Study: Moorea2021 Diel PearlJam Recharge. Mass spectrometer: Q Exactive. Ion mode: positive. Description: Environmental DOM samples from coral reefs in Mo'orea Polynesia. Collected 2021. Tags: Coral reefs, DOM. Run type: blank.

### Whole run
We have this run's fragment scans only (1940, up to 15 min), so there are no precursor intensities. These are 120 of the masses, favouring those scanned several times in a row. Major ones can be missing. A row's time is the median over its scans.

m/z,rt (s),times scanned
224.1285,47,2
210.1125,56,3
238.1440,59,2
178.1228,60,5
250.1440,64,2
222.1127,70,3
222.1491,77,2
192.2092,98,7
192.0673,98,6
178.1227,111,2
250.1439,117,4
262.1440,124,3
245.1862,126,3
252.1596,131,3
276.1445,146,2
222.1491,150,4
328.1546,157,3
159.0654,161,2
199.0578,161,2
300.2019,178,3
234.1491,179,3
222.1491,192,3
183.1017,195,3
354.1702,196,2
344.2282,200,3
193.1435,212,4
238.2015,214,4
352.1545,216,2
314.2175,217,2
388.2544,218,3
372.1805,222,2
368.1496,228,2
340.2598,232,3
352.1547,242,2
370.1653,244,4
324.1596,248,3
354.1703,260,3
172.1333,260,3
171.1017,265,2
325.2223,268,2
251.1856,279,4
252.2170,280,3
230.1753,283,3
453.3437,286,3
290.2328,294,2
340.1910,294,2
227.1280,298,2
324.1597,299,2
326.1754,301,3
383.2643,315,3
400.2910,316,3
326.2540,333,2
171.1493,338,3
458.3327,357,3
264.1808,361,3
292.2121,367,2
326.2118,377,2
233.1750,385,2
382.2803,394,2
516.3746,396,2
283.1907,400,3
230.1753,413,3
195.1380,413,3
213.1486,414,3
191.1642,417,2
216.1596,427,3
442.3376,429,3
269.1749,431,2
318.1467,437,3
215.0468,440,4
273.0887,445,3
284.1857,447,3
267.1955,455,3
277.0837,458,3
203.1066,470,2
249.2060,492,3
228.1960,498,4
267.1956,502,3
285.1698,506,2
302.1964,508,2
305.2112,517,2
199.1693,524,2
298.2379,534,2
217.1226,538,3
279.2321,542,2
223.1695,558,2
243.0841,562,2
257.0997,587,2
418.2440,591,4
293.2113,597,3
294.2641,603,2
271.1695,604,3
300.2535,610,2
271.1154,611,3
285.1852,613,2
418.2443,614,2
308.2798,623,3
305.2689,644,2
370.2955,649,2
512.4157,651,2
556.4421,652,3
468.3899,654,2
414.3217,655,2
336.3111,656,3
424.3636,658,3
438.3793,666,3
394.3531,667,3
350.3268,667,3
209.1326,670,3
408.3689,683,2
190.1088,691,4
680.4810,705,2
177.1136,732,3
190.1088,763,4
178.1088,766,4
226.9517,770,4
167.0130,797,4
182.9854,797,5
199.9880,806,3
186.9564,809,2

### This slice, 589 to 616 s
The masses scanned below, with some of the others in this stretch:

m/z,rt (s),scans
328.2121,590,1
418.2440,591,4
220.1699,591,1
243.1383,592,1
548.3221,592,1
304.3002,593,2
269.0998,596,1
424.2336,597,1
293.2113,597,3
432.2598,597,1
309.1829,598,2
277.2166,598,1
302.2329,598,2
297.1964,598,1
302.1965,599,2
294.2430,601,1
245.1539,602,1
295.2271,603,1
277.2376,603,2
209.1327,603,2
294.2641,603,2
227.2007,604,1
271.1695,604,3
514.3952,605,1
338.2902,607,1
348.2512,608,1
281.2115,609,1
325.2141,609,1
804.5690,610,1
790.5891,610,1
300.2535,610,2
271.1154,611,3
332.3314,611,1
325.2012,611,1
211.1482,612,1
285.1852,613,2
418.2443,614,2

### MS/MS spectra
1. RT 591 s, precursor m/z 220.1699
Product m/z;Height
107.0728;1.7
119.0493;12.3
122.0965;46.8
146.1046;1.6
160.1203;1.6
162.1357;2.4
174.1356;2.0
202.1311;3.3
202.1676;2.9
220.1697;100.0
Likely formula C14H21NO ([M+H]+, ion C14H22NO+). This scan alone may not settle the call.
Fragment ions: m/z 220.1697 C14H22NO+ precursor; m/z 122.0965 C8H12N+ loss of C6H10O; m/z 119.0493 C8H7O+ loss of C6H15N

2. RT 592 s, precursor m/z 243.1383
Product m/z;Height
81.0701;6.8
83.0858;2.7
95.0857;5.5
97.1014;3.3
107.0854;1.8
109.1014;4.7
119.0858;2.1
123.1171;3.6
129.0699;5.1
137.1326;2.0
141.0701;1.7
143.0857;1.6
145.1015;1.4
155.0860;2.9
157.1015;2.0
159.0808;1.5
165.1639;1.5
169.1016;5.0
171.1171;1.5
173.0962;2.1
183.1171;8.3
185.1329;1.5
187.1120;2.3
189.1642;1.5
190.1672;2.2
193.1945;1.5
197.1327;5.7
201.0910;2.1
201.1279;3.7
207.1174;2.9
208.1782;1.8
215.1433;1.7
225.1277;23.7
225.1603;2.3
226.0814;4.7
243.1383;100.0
The ion is C16H19O2+.
Fragment ions: m/z 243.1383 C16H19O2+ precursor; m/z 225.1277 C16H17O+ loss of H2O; m/z 215.1433 C15H19O+ loss of CO; m/z 207.1174 C16H15+ loss of 2 H2O; m/z 201.1279 C14H17O+ loss of C2H2O; m/z 201.0910 C13H13O2+ loss of C3H6; m/z 197.1327 C15H17+ loss of CH2O2; m/z 187.1120 C13H15O+ loss of C3H4O; m/z 185.1329 C14H17+ loss of C2H2O2; m/z 183.1171 C14H15+ loss of C2H4O2; m/z 173.0962 C12H13O+ loss of C4H6O; m/z 171.1171 C13H15+ loss of C3H4O2; m/z 169.1016 C13H13+ loss of C3H6O2; m/z 159.0808 C11H11O+ loss of C5H8O; m/z 157.1015 C12H13+ loss of C4H6O2; m/z 155.0860 C12H11+ loss of C4H8O2; m/z 145.1015 C11H13+ loss of C5H6O2; m/z 143.0857 C11H11+ loss of C5H8O2; m/z 141.0701 C11H9+ loss of C5H10O2; m/z 129.0699 C10H9+ loss of C6H10O2; m/z 123.1171 C9H15+ loss of C7H4O2; m/z 119.0858 C9H11+ loss of C7H8O2; m/z 109.1014 C8H13+ loss of C8H6O2; m/z 107.0854 C8H11+ loss of C8H8O2; m/z 97.1014 C7H13+ loss of C9H6O2; m/z 95.0857 C7H11+ loss of C9H8O2; m/z 83.0858 C6H11+ loss of C10H8O2; m/z 81.0701 C6H9+ loss of C10H10O2

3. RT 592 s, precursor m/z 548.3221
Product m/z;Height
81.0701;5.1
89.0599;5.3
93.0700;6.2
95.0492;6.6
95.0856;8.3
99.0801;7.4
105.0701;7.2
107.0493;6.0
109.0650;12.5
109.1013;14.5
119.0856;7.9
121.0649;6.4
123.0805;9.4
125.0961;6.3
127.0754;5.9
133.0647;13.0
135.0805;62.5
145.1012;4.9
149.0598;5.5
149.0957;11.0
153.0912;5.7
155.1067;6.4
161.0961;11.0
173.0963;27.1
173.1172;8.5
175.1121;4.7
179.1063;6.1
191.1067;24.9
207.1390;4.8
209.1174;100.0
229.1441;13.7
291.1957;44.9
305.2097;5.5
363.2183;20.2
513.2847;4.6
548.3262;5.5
Likely formula C30H42O8 ([M+NH4]+, ion C30H46NO8+).
Fragment ions: m/z 548.3262 C30H46NO8+ precursor; m/z 513.2847 C30H41O7+ loss of H2O + NH3; m/z 291.1957 C18H27O3+; m/z 229.1441 C12H21O4+; m/z 209.1174 C12H17O3+; m/z 207.1390 C13H19O2+; m/z 191.1067 C12H15O2+; m/z 179.1063 C11H15O2+; m/z 175.1121 C12H15O+; m/z 173.1172 C9H17O3+; m/z 173.0963 C12H13O+; m/z 161.0961 C11H13O+; m/z 155.1067 C9H15O2+; m/z 153.0912 C9H13O2+; m/z 149.0957 C10H13O+; m/z 149.0598 C9H9O2+; m/z 145.1012 C11H13+; m/z 135.0805 C9H11O+; m/z 133.0647 C9H9O+; m/z 127.0754 C7H11O2+; m/z 125.0961 C8H13O+; m/z 123.0805 C8H11O+; m/z 121.0649 C8H9O+; m/z 119.0856 C9H11+; m/z 109.1013 C8H13+; m/z 109.0650 C7H9O+; m/z 107.0493 C7H7O+; m/z 105.0701 C8H9+; m/z 99.0801 C6H11O+; m/z 95.0856 C7H11+; m/z 95.0492 C6H7O+; m/z 93.0700 C7H9+; m/z 81.0701 C6H9+

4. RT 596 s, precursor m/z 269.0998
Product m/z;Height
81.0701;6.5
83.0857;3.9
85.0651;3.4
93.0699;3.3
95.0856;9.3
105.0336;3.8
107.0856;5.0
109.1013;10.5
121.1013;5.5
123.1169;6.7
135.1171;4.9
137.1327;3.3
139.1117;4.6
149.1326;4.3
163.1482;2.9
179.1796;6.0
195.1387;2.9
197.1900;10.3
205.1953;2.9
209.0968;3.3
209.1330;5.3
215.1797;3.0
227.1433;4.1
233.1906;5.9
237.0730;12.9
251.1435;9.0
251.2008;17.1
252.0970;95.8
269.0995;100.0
Tentatively 2,4-Diethyl-thioxanthen-9-one, CCc1cc(CC)c2sc3ccccc3c(=O)c2c1 or a related isomer (C17H16OS, [M+H]+). This spectrum alone may not be enough to confirm it.
Ranked candidates for C17H16OS [M+H]+: 2,4-Diethyl-thioxanthen-9-one, CCc1cc(CC)c2sc3ccccc3c(=O)c2c1, p=30%; other, p=70%
Fragment ions: m/z 269.0995 C17H17OS+ precursor; m/z 252.0970 C17H16S+•; m/z 237.0730 C16H13S+ loss of CH4O; m/z 209.1330 C16H17+ loss of COS; m/z 121.1013 C9H13+ loss of C8H4OS; m/z 107.0856 C8H11+ loss of C9H6OS; m/z 95.0856 C7H11+ loss of C10H6OS; m/z 83.0857 C6H11+ loss of C11H6OS; m/z 81.0701 C6H9+ loss of C11H8OS

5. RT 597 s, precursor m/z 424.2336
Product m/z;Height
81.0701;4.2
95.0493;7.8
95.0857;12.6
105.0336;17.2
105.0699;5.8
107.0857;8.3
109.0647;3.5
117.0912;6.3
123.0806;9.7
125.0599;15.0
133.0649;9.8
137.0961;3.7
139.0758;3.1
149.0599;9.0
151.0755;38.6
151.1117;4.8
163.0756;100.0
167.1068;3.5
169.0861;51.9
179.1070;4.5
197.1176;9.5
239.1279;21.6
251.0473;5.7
Likely formula C22H30O7 ([M+NH4]+, ion C22H34NO7+).
Fragment ions: m/z 239.1279 C13H19O4+ loss of C9H15NO3; m/z 197.1176 C11H17O3+; m/z 179.1070 C11H15O2+; m/z 169.0861 C9H13O3+; m/z 163.0756 C10H11O2+; m/z 151.1117 C10H15O+; m/z 151.0755 C9H11O2+; m/z 149.0599 C9H9O2+; m/z 133.0649 C9H9O+; m/z 125.0599 C7H9O2+; m/z 123.0806 C8H11O+; m/z 117.0912 C6H13O2+; m/z 107.0857 C8H11+; m/z 105.0699 C8H9+; m/z 105.0336 C7H5O+; m/z 95.0857 C7H11+; m/z 95.0493 C6H7O+; m/z 81.0701 C6H9+

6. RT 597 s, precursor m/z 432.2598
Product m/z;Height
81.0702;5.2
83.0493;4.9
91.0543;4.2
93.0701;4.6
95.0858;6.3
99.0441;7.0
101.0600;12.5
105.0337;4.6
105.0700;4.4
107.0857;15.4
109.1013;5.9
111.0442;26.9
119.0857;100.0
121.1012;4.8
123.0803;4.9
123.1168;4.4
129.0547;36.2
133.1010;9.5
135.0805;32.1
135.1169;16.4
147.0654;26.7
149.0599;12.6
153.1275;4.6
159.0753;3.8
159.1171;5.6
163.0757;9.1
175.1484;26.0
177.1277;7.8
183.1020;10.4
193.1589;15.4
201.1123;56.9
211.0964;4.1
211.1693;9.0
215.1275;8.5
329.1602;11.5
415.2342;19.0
Ion formula probably C21H38NO8+.
Fragment ions: m/z 415.2342 C21H35O8+ loss of NH3; m/z 329.1602 C16H25O7+ loss of C5H13NO; m/z 215.1275 C11H19O4+; m/z 211.1693 C13H23O2+; m/z 211.0964 C11H15O4+; m/z 201.1123 C10H17O4+; m/z 193.1589 C13H21O+; m/z 183.1020 C10H15O3+; m/z 177.1277 C12H17O+; m/z 175.1484 C13H19+; m/z 163.0757 C10H11O2+; m/z 159.1171 C12H15+; m/z 153.1275 C10H17O+; m/z 149.0599 C9H9O2+; m/z 147.0654 C6H11O4+; m/z 135.1169 C10H15+; m/z 135.0805 C9H11O+; m/z 133.1010 C10H13+; m/z 129.0547 C6H9O3+; m/z 123.1168 C9H15+; m/z 123.0803 C8H11O+; m/z 121.1012 C9H13+; m/z 119.0857 C9H11+; m/z 111.0442 C6H7O2+; m/z 109.1013 C8H13+; m/z 107.0857 C8H11+; m/z 105.0700 C8H9+; m/z 105.0337 C7H5O+; m/z 101.0600 C5H9O2+; m/z 99.0441 C5H7O2+; m/z 95.0858 C7H11+; m/z 93.0701 C7H9+; m/z 91.0543 C7H7+; m/z 83.0493 C5H7O+; m/z 81.0702 C6H9+

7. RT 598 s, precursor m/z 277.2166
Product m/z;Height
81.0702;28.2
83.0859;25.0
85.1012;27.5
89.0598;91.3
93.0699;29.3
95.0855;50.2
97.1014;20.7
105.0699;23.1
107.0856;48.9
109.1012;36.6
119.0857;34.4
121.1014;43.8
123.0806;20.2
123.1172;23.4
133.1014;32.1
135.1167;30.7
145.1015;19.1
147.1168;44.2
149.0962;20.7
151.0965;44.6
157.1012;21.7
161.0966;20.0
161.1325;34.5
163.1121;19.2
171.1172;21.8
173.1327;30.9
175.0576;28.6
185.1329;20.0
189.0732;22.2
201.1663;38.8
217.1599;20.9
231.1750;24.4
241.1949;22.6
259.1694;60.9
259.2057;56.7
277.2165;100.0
The ion is C18H29O2+.
Fragment ions: m/z 277.2165 C18H29O2+ precursor; m/z 259.2057 C18H27O+ loss of H2O; m/z 241.1949 C18H25+ loss of 2 H2O; m/z 231.1750 C16H23O+ loss of C2H6O; m/z 217.1599 C15H21O+ loss of C3H8O; m/z 173.1327 C13H17+ loss of C5H12O2; m/z 163.1121 C11H15O+ loss of C7H14O; m/z 161.1325 C12H17+ loss of C6H12O2; m/z 161.0966 C11H13O+ loss of C7H16O; m/z 149.0962 C10H13O+ loss of C8H16O; m/z 147.1168 C11H15+ loss of C7H14O2; m/z 145.1015 C11H13+ loss of C7H16O2; m/z 135.1167 C10H15+ loss of C8H14O2; m/z 133.1014 C10H13+ loss of C8H16O2; m/z 123.1172 C9H15+ loss of C9H14O2; m/z 123.0806 C8H11O+ loss of C10H18O; m/z 121.1014 C9H13+ loss of C9H16O2; m/z 119.0857 C9H11+ loss of C9H18O2; m/z 109.1012 C8H13+ loss of C10H16O2; m/z 107.0856 C8H11+ loss of C10H18O2; m/z 105.0699 C8H9+ loss of C10H20O2; m/z 97.1014 C7H13+ loss of C11H16O2; m/z 95.0855 C7H11+ loss of C11H18O2; m/z 93.0699 C7H9+ loss of C11H20O2; m/z 85.1012 C6H13+ loss of C12H16O2; m/z 83.0859 C6H11+ loss of C12H18O2; m/z 81.0702 C6H9+ loss of C12H20O2

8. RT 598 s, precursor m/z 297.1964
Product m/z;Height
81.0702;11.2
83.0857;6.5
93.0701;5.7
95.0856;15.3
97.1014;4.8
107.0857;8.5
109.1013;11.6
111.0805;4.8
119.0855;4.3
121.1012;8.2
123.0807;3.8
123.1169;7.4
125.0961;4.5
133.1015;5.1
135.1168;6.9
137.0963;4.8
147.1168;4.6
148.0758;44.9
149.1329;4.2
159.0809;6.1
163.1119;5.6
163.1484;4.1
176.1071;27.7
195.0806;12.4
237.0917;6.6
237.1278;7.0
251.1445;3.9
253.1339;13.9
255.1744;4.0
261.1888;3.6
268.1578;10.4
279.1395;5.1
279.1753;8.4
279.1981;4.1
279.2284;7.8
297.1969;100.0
Likely formula C19H24N2O ([M+H]+, ion C19H25N2O+).
Fragment ions: m/z 297.1969 C19H25N2O+ precursor; m/z 268.1578 C17H20N2O+•; m/z 255.1744 C18H23O+ loss of CH2N2; m/z 253.1339 C16H17N2O+ loss of C3H8; m/z 237.1278 C17H17O+ loss of C2H8N2; m/z 195.0806 C14H11O+ loss of C5H14N2; m/z 176.1071 C11H14NO+ loss of C8H11N; m/z 163.1484 C12H19+ loss of C7H6N2O; m/z 163.1119 C11H15O+ loss of C8H10N2; m/z 159.0809 C11H11O+ loss of C8H14N2; m/z 149.1329 C11H17+ loss of C8H8N2O; m/z 148.0758 C9H10NO+ loss of C10H15N; m/z 147.1168 C11H15+ loss of C8H10N2O; m/z 137.0963 C9H13O+ loss of C10H12N2; m/z 135.1168 C10H15+ loss of C9H10N2O; m/z 133.1015 C10H13+ loss of C9H12N2O; m/z 125.0961 C8H13O+ loss of C11H12N2; m/z 123.1169 C9H15+ loss of C10H10N2O; m/z 123.0807 C8H11O+ loss of C11H14N2; m/z 121.1012 C9H13+ loss of C10H12N2O; m/z 119.0855 C9H11+ loss of C10H14N2O; m/z 111.0805 C7H11O+ loss of C12H14N2; m/z 109.1013 C8H13+ loss of C11H12N2O; m/z 107.0857 C8H11+ loss of C11H14N2O; m/z 97.1014 C7H13+; m/z 95.0856 C7H11+; m/z 93.0701 C7H9+; m/z 83.0857 C6H11+; m/z 81.0702 C6H9+

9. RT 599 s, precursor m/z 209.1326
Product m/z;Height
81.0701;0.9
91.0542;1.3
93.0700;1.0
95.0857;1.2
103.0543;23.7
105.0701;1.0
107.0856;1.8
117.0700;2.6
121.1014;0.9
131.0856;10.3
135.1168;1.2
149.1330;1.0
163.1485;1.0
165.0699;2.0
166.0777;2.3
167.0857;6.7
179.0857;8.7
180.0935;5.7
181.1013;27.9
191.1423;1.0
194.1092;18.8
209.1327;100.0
The ion is C16H17+.
Fragment ions: m/z 209.1327 C16H17+ precursor; m/z 194.1092 C15H14+•; m/z 181.1013 C14H13+ loss of C2H4; m/z 180.0935 C14H12+•; m/z 179.0857 C14H11+ loss of C2H6; m/z 167.0857 C13H11+ loss of C3H6; m/z 165.0699 C13H9+ loss of C3H8; m/z 131.0856 C10H11+ loss of C6H6; m/z 117.0700 C9H9+ loss of C7H8; m/z 107.0856 C8H11+ loss of C8H6; m/z 103.0543 C8H7+ loss of C8H10; m/z 95.0857 C7H11+ loss of C9H6; m/z 91.0542 C7H7+ loss of C9H10

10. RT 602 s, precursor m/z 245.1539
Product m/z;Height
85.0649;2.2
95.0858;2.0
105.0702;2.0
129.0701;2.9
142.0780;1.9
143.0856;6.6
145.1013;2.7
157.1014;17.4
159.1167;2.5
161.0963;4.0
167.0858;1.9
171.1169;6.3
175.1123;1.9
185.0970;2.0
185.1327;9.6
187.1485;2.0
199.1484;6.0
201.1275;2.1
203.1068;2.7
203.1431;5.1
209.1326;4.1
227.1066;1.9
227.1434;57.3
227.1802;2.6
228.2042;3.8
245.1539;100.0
The ion is C16H21O2+.
Fragment ions: m/z 245.1539 C16H21O2+ precursor; m/z 227.1434 C16H19O+ loss of H2O; m/z 209.1326 C16H17+ loss of 2 H2O; m/z 203.1431 C14H19O+ loss of C2H2O; m/z 203.1068 C13H15O2+ loss of C3H6; m/z 199.1484 C15H19+ loss of CH2O2; m/z 185.1327 C14H17+ loss of C2H4O2; m/z 171.1169 C13H15+ loss of C3H6O2; m/z 161.0963 C11H13O+ loss of C5H8O; m/z 159.1167 C12H15+ loss of C4H6O2; m/z 157.1014 C12H13+ loss of C4H8O2; m/z 145.1013 C11H13+ loss of C5H8O2; m/z 143.0856 C11H11+ loss of C5H10O2; m/z 129.0701 C10H9+ loss of C6H12O2

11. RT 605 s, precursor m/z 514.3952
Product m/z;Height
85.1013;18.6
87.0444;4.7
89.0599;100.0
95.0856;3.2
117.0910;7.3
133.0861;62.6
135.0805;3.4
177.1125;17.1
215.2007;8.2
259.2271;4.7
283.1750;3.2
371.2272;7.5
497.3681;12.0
Tentatively CCCCCCCCCOCCOCCOCCOCCOCCOCCOCCOCCO (C25H52O9, [M+NH4]+). Likely class: Organooxygen compounds.
Ranked candidates for C25H52O9 [M+NH4]+: CCCCCCCCCOCCOCCOCCOCCOCCOCCOCCOCCO, p=63%; other, p=37%
Fragment ions: m/z 497.3681 C25H53O9+ loss of NH3; m/z 371.2272 C16H35O9+ loss of C9H21N; m/z 259.2271 C15H31O3+; m/z 215.2007 C13H27O2+; m/z 177.1125 C8H17O4+; m/z 133.0861 C6H13O3+; m/z 117.0910 C6H13O2+; m/z 89.0599 C4H9O2+; m/z 87.0444 C4H7O2+; m/z 85.1013 C6H13+

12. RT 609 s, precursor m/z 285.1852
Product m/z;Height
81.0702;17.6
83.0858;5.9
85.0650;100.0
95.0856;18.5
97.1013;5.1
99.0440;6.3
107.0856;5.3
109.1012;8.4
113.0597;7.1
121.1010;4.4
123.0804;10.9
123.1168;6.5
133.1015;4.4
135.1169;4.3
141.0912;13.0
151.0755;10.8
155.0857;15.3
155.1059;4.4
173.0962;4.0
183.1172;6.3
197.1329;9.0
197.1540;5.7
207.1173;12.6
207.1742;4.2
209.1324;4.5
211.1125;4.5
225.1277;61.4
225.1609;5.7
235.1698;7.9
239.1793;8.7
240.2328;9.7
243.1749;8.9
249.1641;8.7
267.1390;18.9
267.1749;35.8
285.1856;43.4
The ion is C19H25O2+.
Fragment ions: m/z 285.1856 C19H25O2+ precursor; m/z 267.1749 C19H23O+ loss of H2O; m/z 249.1641 C19H21+ loss of 2 H2O; m/z 243.1749 C17H23O+ loss of C2H2O; m/z 239.1793 C18H23+ loss of CH2O2; m/z 235.1698 C15H23O2+ loss of C4H2; m/z 225.1277 C16H17O+ loss of C3H8O; m/z 211.1125 C15H15O+ loss of C4H10O; m/z 209.1324 C16H17+ loss of C3H8O2; m/z 207.1173 C16H15+; m/z 197.1540 C12H21O2+ loss of C7H4; m/z 197.1329 C15H17+ loss of C4H8O2; m/z 183.1172 C14H15+ loss of C5H10O2; m/z 173.0962 C12H13O+ loss of C7H12O; m/z 155.1059 C9H15O2+ loss of C10H10; m/z 155.0857 C12H11+ loss of C7H14O2; m/z 151.0755 C9H11O2+ loss of C10H14; m/z 141.0912 C8H13O2+ loss of C11H12; m/z 135.1169 C10H15+ loss of C9H10O2; m/z 133.1015 C10H13+ loss of C9H12O2; m/z 123.1168 C9H15+ loss of C10H10O2; m/z 123.0804 C8H11O+ loss of C11H14O; m/z 121.1010 C9H13+ loss of C10H12O2; m/z 113.0597 C6H9O2+ loss of C13H16; m/z 109.1012 C8H13+ loss of C11H12O2; m/z 107.0856 C8H11+ loss of C11H14O2; m/z 99.0440 C5H7O2+ loss of C14H18; m/z 97.1013 C7H13+ loss of C12H12O2; m/z 95.0856 C7H11+ loss of C12H14O2; m/z 85.0650 C5H9O+; m/z 83.0858 C6H11+; m/z 81.0702 C6H9+

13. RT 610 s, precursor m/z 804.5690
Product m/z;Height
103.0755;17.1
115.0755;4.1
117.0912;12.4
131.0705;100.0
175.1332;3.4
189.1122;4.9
Likely formula C39H78O15 ([M+NH4]+, ion C39H82NO15+).
Ranked candidates for C39H78O15 [M+NH4]+: CC(O)COC(C)COC(C)COC(C)COC(C)COC(C)COC(C)COC(C)COC(C)COC(C)COC(C)COC(C)COC(C)C(=O)O (in silico), p=7%; CC(O)COC(C)COC(C)COC(C)COC(C)COC(C)COC(C)COC(C)COC(C)COC(C)COC(C)COC(C)COCCC(=O)O, p=6%; other, p=87%
Fragment ions: m/z 189.1122 C9H17O4+; m/z 131.0705 C6H11O3+; m/z 117.0912 C6H13O2+; m/z 115.0755 C6H11O2+; m/z 103.0755 C5H11O2+

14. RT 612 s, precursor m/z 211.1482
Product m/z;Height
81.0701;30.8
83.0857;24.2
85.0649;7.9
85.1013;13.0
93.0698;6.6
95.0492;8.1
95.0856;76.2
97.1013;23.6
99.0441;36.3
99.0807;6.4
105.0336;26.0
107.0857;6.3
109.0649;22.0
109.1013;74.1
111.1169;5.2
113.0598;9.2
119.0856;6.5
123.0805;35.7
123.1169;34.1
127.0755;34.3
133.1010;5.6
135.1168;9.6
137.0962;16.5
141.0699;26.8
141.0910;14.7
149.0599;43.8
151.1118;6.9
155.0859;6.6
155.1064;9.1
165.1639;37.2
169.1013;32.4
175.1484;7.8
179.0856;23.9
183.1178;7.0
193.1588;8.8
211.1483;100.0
Ion formula probably C16H19+.
Fragment ions: m/z 211.1483 C16H19+ precursor; m/z 183.1178 C14H15+ loss of C2H4; m/z 169.1013 C13H13+ loss of C3H6; m/z 155.0859 C12H11+ loss of C4H8; m/z 141.0699 C11H9+ loss of C5H10; m/z 135.1168 C10H15+ loss of C6H4; m/z 133.1010 C10H13+ loss of C6H6; m/z 123.1169 C9H15+ loss of C7H4; m/z 119.0856 C9H11+ loss of C7H8; m/z 111.1169 C8H15+ loss of C8H4; m/z 109.1013 C8H13+ loss of C8H6; m/z 107.0857 C8H11+ loss of C8H8; m/z 97.1013 C7H13+ loss of C9H6; m/z 95.0856 C7H11+ loss of C9H8; m/z 93.0698 C7H9+ loss of C9H10; m/z 85.1013 C6H13+ loss of C10H6; m/z 83.0857 C6H11+ loss of C10H8; m/z 81.0701 C6H9+ loss of C10H10

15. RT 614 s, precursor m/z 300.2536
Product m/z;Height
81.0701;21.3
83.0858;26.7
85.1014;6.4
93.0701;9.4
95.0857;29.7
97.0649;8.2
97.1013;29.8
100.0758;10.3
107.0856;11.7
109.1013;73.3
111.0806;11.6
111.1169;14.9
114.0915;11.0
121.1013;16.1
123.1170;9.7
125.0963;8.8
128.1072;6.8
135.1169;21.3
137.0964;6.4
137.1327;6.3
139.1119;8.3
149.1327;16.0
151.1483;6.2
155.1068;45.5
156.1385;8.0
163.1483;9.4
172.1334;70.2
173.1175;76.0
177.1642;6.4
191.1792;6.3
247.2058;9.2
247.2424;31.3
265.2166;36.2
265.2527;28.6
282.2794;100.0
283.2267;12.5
The ion is C17H34NO3+.
Fragment ions: m/z 283.2267 C17H31O3+ loss of NH3; m/z 265.2166 C17H29O2+ loss of H2O + NH3; m/z 247.2058 C17H27O+ loss of 2 H2O + NH3; m/z 191.1792 C14H23+; m/z 173.1175 C9H17O3+ loss of C8H17N; m/z 172.1334 C9H18NO2+ loss of C8H16O; m/z 163.1483 C12H19+; m/z 156.1385 C9H18NO+ loss of C8H16O2; m/z 155.1068 C9H15O2+ loss of C8H19NO; m/z 151.1483 C11H19+ loss of C6H15NO3; m/z 149.1327 C11H17+; m/z 139.1119 C9H15O+ loss of C8H19NO2; m/z 137.1327 C10H17+ loss of C7H17NO3; m/z 137.0964 C9H13O+; m/z 135.1169 C10H15+; m/z 125.0963 C8H13O+ loss of C9H21NO2; m/z 123.1170 C9H15+ loss of C8H19NO3; m/z 121.1013 C9H13+; m/z 111.1169 C8H15+ loss of C9H19NO3; m/z 111.0806 C7H11O+ loss of C10H23NO2; m/z 109.1013 C8H13+ loss of C9H21NO3; m/z 107.0856 C8H11+; m/z 97.1013 C7H13+; m/z 97.0649 C6H9O+; m/z 95.0857 C7H11+; m/z 93.0701 C7H9+; m/z 85.1014 C6H13+; m/z 83.0858 C6H11+; m/z 81.0701 C6H9+

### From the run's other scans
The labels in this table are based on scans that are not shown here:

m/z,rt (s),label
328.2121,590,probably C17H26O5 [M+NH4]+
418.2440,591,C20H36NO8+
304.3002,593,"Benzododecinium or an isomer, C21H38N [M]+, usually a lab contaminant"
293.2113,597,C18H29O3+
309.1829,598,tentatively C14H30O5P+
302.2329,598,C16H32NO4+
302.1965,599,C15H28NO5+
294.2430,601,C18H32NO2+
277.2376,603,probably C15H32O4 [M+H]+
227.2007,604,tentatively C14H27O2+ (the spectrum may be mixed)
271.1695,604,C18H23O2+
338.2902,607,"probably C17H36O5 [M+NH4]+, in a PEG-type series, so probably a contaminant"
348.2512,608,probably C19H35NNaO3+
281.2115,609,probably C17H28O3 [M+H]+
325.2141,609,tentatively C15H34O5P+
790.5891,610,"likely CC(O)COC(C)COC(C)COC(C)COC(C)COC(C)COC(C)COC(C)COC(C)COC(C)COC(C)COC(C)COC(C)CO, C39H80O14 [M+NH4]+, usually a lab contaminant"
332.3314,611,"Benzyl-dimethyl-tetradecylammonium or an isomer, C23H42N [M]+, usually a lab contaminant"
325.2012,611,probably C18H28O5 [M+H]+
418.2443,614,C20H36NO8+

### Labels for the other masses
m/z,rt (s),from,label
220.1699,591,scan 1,probably C14H21NO [M+H]+
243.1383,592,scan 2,C16H19O2+
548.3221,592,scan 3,probably C30H42O8 [M+NH4]+
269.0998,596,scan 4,"tentatively 2,4-Diethyl-thioxanthen-9-one or an isomer, C17H16OS [M+H]+, usually a lab contaminant"
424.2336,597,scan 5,probably C22H30O7 [M+NH4]+
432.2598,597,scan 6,tentatively C21H38NO8+
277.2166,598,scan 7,C18H29O2+
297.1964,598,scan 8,probably C19H24N2O [M+H]+
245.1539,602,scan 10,C16H21O2+
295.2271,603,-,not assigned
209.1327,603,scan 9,C16H17+
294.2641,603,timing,probably [M+NH4]+ of the molecule that gives 277.2376 (C15H32O4)
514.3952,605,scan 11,"tentatively CCCCCCCCCOCCOCCOCCOCCOCCOCCOCCOCCO, C25H52O9 [M+NH4]+, usually a lab contaminant"
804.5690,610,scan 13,probably C39H78O15 [M+NH4]+
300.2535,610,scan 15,C17H34NO3+
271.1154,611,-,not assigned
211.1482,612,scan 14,tentatively C16H19+
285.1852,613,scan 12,C19H25O2+

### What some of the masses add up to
- At 603 s, 2 masses probably come from one molecule, C15H32O4: 277.2376 [M+H]+ and 294.2641 [M+NH4]+.